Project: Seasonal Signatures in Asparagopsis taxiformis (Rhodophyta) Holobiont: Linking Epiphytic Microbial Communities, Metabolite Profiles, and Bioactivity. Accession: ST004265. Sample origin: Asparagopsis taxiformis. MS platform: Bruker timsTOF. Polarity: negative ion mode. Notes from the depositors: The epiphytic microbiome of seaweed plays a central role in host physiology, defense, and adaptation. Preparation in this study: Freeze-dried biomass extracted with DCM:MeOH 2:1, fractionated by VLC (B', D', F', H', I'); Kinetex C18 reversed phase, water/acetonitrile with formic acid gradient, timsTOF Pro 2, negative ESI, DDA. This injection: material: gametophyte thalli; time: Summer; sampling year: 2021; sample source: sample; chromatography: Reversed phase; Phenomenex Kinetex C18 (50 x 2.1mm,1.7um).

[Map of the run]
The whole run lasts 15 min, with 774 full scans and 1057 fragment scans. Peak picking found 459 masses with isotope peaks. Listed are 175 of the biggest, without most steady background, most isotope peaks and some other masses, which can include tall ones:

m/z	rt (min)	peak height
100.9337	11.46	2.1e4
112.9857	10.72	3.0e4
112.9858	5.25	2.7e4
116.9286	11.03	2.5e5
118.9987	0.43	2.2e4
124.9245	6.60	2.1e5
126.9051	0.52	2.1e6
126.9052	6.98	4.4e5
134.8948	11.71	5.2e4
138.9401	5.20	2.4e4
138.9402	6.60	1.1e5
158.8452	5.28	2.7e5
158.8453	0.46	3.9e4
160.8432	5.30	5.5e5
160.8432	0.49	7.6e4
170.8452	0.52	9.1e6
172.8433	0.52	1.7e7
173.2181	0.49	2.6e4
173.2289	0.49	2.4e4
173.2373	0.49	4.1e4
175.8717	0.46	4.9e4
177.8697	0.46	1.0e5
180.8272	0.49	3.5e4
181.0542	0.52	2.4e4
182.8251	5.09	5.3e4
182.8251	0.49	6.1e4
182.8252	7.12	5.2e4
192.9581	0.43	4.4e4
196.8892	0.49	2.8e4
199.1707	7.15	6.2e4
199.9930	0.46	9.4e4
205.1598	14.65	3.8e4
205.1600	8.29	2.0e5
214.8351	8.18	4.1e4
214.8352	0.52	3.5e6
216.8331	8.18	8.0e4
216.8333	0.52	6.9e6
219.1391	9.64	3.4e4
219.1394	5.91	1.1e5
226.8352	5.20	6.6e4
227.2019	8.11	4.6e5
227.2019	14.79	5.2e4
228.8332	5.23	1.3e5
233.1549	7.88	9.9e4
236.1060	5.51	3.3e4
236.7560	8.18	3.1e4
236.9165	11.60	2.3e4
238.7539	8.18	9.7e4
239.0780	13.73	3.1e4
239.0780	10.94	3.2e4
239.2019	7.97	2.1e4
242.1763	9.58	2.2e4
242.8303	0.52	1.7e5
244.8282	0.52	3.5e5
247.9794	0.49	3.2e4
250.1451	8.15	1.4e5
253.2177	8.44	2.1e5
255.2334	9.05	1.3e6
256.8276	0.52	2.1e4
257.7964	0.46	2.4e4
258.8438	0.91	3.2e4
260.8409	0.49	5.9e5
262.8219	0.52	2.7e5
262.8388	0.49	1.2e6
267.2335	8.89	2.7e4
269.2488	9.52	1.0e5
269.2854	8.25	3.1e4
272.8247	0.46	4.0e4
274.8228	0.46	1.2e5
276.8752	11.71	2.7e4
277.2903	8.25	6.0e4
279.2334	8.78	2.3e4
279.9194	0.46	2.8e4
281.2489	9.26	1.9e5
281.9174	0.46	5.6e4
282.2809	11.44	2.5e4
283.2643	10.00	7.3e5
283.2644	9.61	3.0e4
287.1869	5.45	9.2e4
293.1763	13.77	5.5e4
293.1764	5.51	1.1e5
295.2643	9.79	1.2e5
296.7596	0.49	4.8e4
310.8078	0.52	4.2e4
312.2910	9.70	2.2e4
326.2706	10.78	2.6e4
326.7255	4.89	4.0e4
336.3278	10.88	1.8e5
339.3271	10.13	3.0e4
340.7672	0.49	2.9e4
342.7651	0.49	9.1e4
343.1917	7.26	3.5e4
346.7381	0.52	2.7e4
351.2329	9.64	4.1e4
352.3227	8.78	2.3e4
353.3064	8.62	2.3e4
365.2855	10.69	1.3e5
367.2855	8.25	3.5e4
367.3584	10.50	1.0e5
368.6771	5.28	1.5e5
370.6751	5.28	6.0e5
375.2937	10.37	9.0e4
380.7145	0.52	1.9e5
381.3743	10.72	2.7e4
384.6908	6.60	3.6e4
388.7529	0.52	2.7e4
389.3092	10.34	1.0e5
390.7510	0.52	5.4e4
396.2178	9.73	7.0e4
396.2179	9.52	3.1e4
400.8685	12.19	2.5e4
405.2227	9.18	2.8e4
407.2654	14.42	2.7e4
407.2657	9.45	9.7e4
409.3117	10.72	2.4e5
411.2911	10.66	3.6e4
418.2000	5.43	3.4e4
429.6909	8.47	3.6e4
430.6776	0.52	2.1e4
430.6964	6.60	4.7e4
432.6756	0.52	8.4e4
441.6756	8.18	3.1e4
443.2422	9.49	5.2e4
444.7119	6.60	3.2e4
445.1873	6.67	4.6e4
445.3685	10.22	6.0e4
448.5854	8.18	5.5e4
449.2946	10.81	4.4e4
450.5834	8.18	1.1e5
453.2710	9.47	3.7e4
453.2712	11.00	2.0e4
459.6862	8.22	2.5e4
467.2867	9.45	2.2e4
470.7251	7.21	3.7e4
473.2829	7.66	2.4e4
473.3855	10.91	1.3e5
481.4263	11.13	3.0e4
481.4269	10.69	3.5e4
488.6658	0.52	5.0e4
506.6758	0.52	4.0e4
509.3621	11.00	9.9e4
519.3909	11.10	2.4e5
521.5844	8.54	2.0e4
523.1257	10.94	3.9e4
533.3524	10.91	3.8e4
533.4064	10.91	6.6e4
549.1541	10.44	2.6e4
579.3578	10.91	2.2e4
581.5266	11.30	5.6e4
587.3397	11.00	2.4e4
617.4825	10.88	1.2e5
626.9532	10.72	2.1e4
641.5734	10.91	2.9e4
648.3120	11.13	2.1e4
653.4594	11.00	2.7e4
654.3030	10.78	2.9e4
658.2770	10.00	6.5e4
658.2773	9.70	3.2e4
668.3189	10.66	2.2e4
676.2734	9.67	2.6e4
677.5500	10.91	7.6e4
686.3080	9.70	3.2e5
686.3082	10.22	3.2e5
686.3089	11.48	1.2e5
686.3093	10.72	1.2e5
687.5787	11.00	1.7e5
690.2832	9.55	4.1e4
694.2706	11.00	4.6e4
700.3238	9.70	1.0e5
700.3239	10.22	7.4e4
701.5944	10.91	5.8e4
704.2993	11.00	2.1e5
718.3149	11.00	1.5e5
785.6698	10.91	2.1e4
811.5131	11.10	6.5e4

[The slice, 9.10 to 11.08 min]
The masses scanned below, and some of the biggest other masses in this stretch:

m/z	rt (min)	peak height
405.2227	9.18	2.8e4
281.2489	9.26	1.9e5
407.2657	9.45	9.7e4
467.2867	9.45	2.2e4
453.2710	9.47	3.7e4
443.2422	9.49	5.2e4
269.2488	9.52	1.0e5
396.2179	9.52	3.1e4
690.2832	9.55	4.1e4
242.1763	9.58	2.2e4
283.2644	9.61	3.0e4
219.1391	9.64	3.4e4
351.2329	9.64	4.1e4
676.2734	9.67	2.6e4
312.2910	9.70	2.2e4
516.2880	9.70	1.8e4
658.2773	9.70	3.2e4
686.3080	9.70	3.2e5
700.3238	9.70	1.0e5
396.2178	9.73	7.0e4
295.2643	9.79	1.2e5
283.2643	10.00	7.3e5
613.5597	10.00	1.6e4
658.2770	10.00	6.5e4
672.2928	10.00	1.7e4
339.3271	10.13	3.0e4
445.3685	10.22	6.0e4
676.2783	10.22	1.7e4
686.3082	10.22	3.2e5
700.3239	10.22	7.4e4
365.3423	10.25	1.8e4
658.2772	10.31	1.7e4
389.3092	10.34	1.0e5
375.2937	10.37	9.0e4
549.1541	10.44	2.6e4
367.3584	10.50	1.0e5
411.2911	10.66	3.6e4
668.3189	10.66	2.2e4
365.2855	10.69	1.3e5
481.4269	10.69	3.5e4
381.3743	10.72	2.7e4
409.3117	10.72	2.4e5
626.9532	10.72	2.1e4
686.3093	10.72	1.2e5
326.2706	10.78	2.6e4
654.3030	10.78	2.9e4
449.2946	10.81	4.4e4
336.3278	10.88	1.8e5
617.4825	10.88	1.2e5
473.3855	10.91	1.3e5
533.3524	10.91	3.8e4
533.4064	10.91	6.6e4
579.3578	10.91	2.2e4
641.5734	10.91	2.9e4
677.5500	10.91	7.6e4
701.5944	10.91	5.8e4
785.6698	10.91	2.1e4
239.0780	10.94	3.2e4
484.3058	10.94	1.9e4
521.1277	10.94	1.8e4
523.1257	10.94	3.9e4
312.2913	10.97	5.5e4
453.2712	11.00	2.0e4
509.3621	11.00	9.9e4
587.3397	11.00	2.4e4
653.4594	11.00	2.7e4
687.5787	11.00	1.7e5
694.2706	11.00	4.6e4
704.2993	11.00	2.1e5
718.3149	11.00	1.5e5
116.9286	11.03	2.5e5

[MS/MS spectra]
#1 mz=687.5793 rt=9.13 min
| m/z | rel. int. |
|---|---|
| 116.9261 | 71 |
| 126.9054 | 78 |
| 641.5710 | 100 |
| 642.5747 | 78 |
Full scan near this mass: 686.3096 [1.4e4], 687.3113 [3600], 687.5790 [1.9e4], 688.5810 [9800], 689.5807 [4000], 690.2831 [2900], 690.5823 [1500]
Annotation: Tentative composition C40H79O8-.

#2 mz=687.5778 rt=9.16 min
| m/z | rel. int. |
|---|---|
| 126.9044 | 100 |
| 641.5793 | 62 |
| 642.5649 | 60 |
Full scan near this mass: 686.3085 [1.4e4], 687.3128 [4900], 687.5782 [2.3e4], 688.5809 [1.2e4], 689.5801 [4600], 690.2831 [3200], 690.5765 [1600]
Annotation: Tentative composition C40H79O8-. This scan alone may not settle the call. Some main peaks are unassigned, so the spectrum may be mixed.

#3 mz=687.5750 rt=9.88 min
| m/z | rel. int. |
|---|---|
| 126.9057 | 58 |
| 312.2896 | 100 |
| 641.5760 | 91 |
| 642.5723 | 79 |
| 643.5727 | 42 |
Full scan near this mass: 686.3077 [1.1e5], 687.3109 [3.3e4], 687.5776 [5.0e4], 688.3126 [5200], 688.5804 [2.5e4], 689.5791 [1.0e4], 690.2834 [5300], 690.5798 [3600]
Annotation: Likely inorganic or metal-containing ion. Confidence 0.80.

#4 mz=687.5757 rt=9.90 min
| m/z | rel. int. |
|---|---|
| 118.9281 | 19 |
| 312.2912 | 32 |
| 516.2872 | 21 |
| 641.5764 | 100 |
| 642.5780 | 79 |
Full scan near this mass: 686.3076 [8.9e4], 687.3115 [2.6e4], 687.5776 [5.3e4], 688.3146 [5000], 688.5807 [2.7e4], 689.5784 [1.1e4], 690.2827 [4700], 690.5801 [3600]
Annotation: Likely inorganic or metal-containing ion. Confidence 0.80.

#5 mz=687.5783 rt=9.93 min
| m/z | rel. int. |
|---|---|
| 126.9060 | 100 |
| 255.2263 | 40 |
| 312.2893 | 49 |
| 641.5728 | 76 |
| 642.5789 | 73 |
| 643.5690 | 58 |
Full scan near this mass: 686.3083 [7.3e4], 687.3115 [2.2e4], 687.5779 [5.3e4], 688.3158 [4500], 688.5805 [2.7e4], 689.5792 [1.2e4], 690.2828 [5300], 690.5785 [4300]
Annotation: Tentative composition C40H79O8-. This scan alone may not settle the call. Some main peaks are unassigned, so the spectrum may be mixed.

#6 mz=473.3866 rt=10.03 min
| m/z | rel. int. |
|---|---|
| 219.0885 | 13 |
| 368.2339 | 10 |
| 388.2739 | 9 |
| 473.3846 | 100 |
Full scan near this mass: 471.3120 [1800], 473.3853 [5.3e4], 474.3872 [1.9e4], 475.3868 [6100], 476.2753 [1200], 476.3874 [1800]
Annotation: Tentative composition C27H53O6-. This ion alone may not settle the call.

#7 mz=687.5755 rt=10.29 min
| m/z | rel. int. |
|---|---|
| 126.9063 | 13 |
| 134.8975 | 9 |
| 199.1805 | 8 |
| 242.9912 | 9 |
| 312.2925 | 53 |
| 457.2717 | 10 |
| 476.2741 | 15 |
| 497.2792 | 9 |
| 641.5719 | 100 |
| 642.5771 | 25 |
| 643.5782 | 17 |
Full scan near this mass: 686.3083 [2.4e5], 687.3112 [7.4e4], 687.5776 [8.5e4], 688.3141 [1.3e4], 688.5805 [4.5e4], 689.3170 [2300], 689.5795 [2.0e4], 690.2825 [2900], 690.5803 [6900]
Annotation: Tentative composition C40H79O8-. This scan alone may not settle the call. The spectrum may be mixed.

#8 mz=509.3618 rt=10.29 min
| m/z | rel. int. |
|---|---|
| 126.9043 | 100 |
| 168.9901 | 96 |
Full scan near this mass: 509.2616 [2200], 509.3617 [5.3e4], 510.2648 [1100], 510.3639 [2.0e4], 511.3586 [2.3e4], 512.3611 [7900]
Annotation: Tentative composition C27H54ClO6-. This ion alone may not settle the call.

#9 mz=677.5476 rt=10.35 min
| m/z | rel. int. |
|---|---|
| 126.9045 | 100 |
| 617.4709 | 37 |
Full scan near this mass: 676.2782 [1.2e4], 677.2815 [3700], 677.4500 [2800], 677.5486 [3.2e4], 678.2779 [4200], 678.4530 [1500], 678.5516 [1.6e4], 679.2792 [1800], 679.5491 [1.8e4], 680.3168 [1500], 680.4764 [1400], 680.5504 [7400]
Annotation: This mass peaks at the same time as that of scan 1, and together they fit one molecule, C39H78O6, as [M+HCOO]- there and [M+Cl]- here. From this scan alone: Likely inorganic or metal-containing ion. This scan alone may not settle the call. Confidence 0.78.

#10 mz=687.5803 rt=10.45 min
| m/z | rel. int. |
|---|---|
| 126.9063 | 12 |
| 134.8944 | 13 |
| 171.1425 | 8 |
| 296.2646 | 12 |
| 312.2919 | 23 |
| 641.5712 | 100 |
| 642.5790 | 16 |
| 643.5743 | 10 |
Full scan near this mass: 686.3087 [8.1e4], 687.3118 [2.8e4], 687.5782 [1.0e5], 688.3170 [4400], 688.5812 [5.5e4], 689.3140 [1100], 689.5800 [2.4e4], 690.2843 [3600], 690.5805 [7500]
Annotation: Tentative composition C40H79O8-. This scan alone may not settle the call. Confidence 0.72.
Assigned peaks:
641.5712 = C39H77O6-

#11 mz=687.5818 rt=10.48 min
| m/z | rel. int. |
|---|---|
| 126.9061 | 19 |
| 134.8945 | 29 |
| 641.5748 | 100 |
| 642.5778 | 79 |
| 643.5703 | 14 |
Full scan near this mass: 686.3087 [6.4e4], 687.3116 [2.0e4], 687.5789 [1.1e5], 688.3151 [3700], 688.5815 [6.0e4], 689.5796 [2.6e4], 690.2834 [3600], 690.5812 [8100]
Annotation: Likely inorganic or metal-containing ion. Confidence 0.80.

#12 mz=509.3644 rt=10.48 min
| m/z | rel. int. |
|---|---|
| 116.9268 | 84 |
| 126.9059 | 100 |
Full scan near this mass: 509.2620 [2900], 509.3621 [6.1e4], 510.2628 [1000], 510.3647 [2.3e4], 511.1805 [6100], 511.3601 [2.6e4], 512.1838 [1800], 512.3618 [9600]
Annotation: Tentative composition C33H49O4-. This scan alone may not settle the call. Some main peaks are unassigned, so the spectrum may be mixed.

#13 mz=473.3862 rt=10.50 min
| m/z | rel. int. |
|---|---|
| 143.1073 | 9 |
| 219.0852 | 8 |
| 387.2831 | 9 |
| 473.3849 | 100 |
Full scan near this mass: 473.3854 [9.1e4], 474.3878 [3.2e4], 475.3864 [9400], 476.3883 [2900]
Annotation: This mass peaks at the same time as that of scan 8, and the two masses fit one molecule, C27H54O6, as [M+Cl]- there and [M-H]- here. So this ion is probably C27H53O6-.

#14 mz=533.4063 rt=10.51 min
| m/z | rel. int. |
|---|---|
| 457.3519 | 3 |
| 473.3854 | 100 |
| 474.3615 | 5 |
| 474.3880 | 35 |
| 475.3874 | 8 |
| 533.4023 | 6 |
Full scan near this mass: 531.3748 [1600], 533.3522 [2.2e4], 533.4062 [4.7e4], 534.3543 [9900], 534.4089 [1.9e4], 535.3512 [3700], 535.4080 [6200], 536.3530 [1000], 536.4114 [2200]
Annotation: Tentative composition C29H57O8-. This ion alone may not settle the call. Confidence 0.67.
Assigned peaks:
473.3854 = C27H53O6-
533.4023 = C29H57O8- precursor

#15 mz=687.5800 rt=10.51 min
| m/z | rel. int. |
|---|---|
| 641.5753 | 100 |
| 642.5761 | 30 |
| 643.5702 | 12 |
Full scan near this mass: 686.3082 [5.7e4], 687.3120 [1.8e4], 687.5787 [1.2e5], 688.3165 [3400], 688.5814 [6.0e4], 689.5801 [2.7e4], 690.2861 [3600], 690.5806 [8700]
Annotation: Likely inorganic or metal-containing ion. Confidence 0.80.

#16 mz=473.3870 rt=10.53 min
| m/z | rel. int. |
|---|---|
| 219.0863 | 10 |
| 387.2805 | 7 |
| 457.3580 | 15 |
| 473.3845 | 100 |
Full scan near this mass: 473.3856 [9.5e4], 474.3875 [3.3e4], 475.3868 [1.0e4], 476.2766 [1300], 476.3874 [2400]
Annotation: This mass peaks at the same time as that of scan 8, and together they fit one molecule, C27H54O6, as [M+Cl]- there and [M-H]- here. So this ion is probably C27H53O6-.

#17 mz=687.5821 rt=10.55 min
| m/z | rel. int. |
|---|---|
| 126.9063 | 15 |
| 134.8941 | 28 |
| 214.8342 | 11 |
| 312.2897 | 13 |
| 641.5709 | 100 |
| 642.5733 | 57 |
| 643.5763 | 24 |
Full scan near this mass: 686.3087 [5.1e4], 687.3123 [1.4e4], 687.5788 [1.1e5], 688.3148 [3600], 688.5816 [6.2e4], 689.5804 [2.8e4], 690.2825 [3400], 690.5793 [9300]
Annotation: Likely inorganic or metal-containing ion. Confidence 0.80.

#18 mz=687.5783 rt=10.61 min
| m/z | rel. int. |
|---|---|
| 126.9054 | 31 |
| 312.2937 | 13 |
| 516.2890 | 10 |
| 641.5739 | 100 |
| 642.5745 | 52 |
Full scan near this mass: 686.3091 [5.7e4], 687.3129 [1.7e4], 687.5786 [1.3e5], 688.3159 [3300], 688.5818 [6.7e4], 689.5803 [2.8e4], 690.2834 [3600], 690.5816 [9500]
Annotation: Tentative composition C40H79O8-. This scan alone may not settle the call.

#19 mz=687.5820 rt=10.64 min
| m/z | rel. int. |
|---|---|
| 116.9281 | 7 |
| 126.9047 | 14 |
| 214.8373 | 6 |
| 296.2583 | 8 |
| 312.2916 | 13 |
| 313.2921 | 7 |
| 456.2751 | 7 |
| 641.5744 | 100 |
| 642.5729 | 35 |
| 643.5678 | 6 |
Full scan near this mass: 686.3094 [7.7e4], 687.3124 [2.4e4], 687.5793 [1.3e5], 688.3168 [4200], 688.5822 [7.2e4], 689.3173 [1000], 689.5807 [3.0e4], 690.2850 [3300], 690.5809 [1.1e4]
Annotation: Likely inorganic or metal-containing ion. Confidence 0.80.

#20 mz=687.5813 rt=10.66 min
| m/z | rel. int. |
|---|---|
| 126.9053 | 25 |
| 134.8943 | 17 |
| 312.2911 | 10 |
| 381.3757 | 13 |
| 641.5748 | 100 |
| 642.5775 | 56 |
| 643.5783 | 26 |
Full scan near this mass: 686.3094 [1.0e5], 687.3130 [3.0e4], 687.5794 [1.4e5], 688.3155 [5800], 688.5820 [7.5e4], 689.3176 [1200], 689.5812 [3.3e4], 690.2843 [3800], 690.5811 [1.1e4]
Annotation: Likely inorganic or metal-containing ion. Confidence 0.80.

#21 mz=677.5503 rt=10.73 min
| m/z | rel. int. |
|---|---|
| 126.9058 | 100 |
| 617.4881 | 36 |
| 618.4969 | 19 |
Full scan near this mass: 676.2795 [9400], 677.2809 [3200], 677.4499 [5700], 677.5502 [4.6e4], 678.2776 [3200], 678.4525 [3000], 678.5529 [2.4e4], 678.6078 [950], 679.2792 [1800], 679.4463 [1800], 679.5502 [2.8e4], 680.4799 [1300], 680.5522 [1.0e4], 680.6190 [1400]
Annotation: This mass peaks at the same time as that of scan 1, and the two masses fit one molecule, C39H78O6, as [M+HCOO]- there and [M+Cl]- here. So this ion is probably C39H78ClO6-.

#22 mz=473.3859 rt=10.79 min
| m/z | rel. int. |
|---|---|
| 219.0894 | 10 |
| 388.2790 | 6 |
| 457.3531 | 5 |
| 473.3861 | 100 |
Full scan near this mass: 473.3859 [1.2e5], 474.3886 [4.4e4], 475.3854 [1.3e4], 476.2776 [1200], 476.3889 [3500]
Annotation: This mass peaks at the same time as that of scan 8, and together they fit one molecule, C27H54O6, as [M+Cl]- there and [M-H]- here. That would make the ion C27H53O6-.

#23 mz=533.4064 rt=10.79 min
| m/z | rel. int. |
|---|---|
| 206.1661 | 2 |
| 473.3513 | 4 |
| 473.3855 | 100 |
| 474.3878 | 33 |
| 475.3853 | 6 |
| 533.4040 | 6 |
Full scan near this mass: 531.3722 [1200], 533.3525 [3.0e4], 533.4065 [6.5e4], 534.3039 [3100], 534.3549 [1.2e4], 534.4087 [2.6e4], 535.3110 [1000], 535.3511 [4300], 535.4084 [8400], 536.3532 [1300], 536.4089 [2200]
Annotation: Tentative composition C29H57O8-. This ion alone may not settle the call. Confidence 0.89.
Assigned peaks:
473.3855 = C27H53O6-
533.4040 = C29H57O8- precursor

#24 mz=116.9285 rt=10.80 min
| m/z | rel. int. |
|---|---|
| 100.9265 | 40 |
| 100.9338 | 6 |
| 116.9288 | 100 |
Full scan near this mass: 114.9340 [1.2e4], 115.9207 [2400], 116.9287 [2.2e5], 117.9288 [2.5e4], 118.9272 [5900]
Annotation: Likely inorganic or metal-containing ion. This scan alone may not settle the call. Confidence 0.78.

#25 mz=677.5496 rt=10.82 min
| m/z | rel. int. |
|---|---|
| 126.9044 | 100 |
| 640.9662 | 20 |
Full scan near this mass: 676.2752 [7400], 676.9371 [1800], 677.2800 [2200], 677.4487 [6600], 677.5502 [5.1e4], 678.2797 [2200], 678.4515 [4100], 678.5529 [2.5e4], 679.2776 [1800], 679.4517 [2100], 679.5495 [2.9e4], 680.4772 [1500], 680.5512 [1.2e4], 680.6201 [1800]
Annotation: This mass peaks at the same time as that of scan 1, and together they fit one molecule, C39H78O6, as [M+HCOO]- there and [M+Cl]- here. The ion is then C39H78ClO6-.

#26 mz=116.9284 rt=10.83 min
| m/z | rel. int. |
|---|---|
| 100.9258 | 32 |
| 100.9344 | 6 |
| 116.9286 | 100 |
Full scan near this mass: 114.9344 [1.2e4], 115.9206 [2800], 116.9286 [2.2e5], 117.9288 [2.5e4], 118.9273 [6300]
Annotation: Likely inorganic or metal-containing ion. This scan alone may not settle the call. Confidence 0.78.

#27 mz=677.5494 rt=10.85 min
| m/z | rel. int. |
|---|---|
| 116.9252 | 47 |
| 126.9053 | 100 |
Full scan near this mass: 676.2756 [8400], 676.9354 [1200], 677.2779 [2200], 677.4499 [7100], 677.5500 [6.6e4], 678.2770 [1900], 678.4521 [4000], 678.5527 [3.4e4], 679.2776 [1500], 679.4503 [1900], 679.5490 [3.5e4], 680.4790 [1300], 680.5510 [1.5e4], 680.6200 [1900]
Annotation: This mass peaks at the same time as that of scan 1, and together they fit one molecule, C39H78O6, as [M+HCOO]- there and [M+Cl]- here. So this ion is probably C39H78ClO6-.

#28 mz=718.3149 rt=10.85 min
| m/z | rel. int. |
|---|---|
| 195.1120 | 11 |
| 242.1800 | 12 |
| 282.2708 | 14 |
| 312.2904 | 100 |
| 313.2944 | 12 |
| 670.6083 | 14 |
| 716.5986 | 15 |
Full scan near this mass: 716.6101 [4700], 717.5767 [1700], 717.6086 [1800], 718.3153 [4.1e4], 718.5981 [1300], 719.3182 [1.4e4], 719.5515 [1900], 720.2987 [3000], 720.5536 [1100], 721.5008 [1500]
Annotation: Formula only (level 4): C38H44F3N7O2S, [M-H]-.
Assigned peaks:
195.1120 = C8H14F3N2-
242.1800 = C8H22F2N5O-

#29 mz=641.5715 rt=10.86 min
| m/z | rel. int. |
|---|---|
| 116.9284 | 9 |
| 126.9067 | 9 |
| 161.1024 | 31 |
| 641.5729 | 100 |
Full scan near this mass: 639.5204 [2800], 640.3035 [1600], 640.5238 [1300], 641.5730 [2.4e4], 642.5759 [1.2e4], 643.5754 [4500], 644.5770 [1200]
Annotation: This mass peaks at the same time as that of scan 1, and together they fit one molecule, C39H78O6, as [M+HCOO]- there and [M-H]- here. So this ion is probably C39H77O6-.

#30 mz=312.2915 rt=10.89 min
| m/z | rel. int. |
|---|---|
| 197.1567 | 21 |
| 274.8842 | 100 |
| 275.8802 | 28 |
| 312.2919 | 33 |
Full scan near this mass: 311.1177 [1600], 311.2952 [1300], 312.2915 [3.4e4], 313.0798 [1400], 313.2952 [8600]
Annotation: Composition C19H38NO2-; not identified further. This scan alone may not settle the call. Some main peaks are unassigned, so the spectrum may be mixed.

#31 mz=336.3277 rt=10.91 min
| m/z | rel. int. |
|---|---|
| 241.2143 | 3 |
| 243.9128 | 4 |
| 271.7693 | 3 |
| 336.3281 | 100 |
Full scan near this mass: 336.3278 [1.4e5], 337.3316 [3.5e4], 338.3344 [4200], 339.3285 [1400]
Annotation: Tentative composition C22H42NO-. This ion alone may not settle the call.

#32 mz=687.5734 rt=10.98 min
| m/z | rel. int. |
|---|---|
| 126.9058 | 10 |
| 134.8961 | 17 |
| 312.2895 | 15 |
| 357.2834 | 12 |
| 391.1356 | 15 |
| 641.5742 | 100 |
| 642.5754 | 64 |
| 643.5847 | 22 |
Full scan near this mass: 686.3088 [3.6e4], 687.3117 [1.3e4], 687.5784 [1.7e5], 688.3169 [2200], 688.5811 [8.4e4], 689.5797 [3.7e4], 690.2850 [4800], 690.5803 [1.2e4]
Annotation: Likely inorganic or metal-containing ion. Confidence 0.80.

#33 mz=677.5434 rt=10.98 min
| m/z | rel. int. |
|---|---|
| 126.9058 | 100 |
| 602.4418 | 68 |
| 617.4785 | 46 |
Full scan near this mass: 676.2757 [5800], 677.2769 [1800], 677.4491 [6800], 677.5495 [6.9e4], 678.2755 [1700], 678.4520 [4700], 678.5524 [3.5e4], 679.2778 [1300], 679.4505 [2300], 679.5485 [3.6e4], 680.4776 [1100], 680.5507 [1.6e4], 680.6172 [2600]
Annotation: This mass peaks at the same time as that of scan 1, and the two masses fit one molecule, C39H78O6, as [M+HCOO]- there and [M+Cl]- here. From this scan alone: Likely inorganic or metal-containing ion. This scan alone may not settle the call. Confidence 0.78.

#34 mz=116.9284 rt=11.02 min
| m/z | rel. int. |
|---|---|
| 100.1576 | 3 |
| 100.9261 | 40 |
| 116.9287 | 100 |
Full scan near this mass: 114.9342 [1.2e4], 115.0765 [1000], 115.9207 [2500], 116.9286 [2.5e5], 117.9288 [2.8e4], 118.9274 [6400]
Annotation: Likely inorganic or metal-containing ion. This scan alone may not settle the call. Confidence 0.78.

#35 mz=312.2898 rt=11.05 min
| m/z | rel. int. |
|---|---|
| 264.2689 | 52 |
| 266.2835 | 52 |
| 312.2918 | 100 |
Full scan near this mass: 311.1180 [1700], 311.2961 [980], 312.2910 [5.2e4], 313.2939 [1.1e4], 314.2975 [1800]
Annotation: Composition C19H38NO2-; not identified further. Confidence 1.00.
Assigned peaks:
264.2689 = C18H34N-
312.2918 = C19H38NO2- precursor

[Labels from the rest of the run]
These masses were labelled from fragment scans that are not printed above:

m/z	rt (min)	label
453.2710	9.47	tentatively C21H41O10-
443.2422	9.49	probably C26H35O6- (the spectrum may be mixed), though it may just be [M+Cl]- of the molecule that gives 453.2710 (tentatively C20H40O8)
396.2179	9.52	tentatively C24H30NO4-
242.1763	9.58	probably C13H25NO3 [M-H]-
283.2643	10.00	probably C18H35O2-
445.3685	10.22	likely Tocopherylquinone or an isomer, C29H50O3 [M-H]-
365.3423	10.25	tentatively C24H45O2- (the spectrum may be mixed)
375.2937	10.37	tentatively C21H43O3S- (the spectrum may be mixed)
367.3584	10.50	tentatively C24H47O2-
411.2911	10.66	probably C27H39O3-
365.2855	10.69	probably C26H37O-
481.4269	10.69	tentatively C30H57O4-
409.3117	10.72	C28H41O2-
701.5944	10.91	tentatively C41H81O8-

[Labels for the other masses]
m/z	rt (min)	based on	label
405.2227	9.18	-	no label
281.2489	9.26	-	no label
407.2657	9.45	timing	probably [M-H]- of the molecule that gives 453.2710 (tentatively C20H40O8)
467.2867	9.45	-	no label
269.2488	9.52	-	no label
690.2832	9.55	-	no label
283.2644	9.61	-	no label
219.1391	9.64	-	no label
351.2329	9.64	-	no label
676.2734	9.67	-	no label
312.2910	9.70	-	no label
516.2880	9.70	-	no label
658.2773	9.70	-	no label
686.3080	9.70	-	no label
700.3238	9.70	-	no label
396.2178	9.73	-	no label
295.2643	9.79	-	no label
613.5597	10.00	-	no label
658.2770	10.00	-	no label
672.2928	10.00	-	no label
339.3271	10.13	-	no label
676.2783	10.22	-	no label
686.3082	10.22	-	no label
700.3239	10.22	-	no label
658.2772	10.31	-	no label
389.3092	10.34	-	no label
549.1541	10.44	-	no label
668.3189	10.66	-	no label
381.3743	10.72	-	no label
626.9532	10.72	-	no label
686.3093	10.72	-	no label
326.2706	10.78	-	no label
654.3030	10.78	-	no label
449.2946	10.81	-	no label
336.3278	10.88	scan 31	tentatively C22H42NO-
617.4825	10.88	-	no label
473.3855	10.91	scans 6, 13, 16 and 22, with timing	probably [M-H]- of the molecule that gives 533.4064 (tentatively C27H54O6)
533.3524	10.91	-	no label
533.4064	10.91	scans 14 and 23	tentatively C29H57O8-, which with 473.3855 and 509.3621 fits [M+CH3COO]- of C27H54O6
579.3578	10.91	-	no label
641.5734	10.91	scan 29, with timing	probably [M-H]- of the molecule that gives 687.5787 (tentatively C39H78O6)
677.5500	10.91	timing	probably [M+Cl]- of the molecule that gives 687.5787 (tentatively C39H78O6)
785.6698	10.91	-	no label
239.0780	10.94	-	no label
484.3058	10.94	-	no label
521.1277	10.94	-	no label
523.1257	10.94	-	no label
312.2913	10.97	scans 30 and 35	probably C19H38NO2- (the spectrum may be mixed)
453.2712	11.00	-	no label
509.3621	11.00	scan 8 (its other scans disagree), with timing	probably [M+Cl]- of the molecule that gives 533.4064 (tentatively C27H54O6)
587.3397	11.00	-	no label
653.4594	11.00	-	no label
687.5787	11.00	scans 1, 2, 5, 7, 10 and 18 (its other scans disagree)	tentatively C40H79O8-, which with 641.5734 and 677.5500 fits [M+HCOO]- of C39H78O6
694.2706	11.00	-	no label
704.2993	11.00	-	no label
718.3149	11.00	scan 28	probably C38H44F3N7O2S [M-H]-
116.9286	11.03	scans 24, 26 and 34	probably an inorganic or metal-containing ion

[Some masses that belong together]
- At 9.47 min, 2 masses probably come from one molecule, C20H40O8: 453.2710 [M+HCOO]- and 407.2657 [M-H]-.
- At 10.91 min, 3 masses probably come from one molecule, C27H54O6: 533.4064 [M+CH3COO]-, 473.3855 [M-H]- and 509.3621 [M+Cl]-.
- At 11.00 min, 3 masses probably come from one molecule, C39H78O6: 687.5787 [M+HCOO]-, 641.5734 [M-H]- and 677.5500 [M+Cl]-.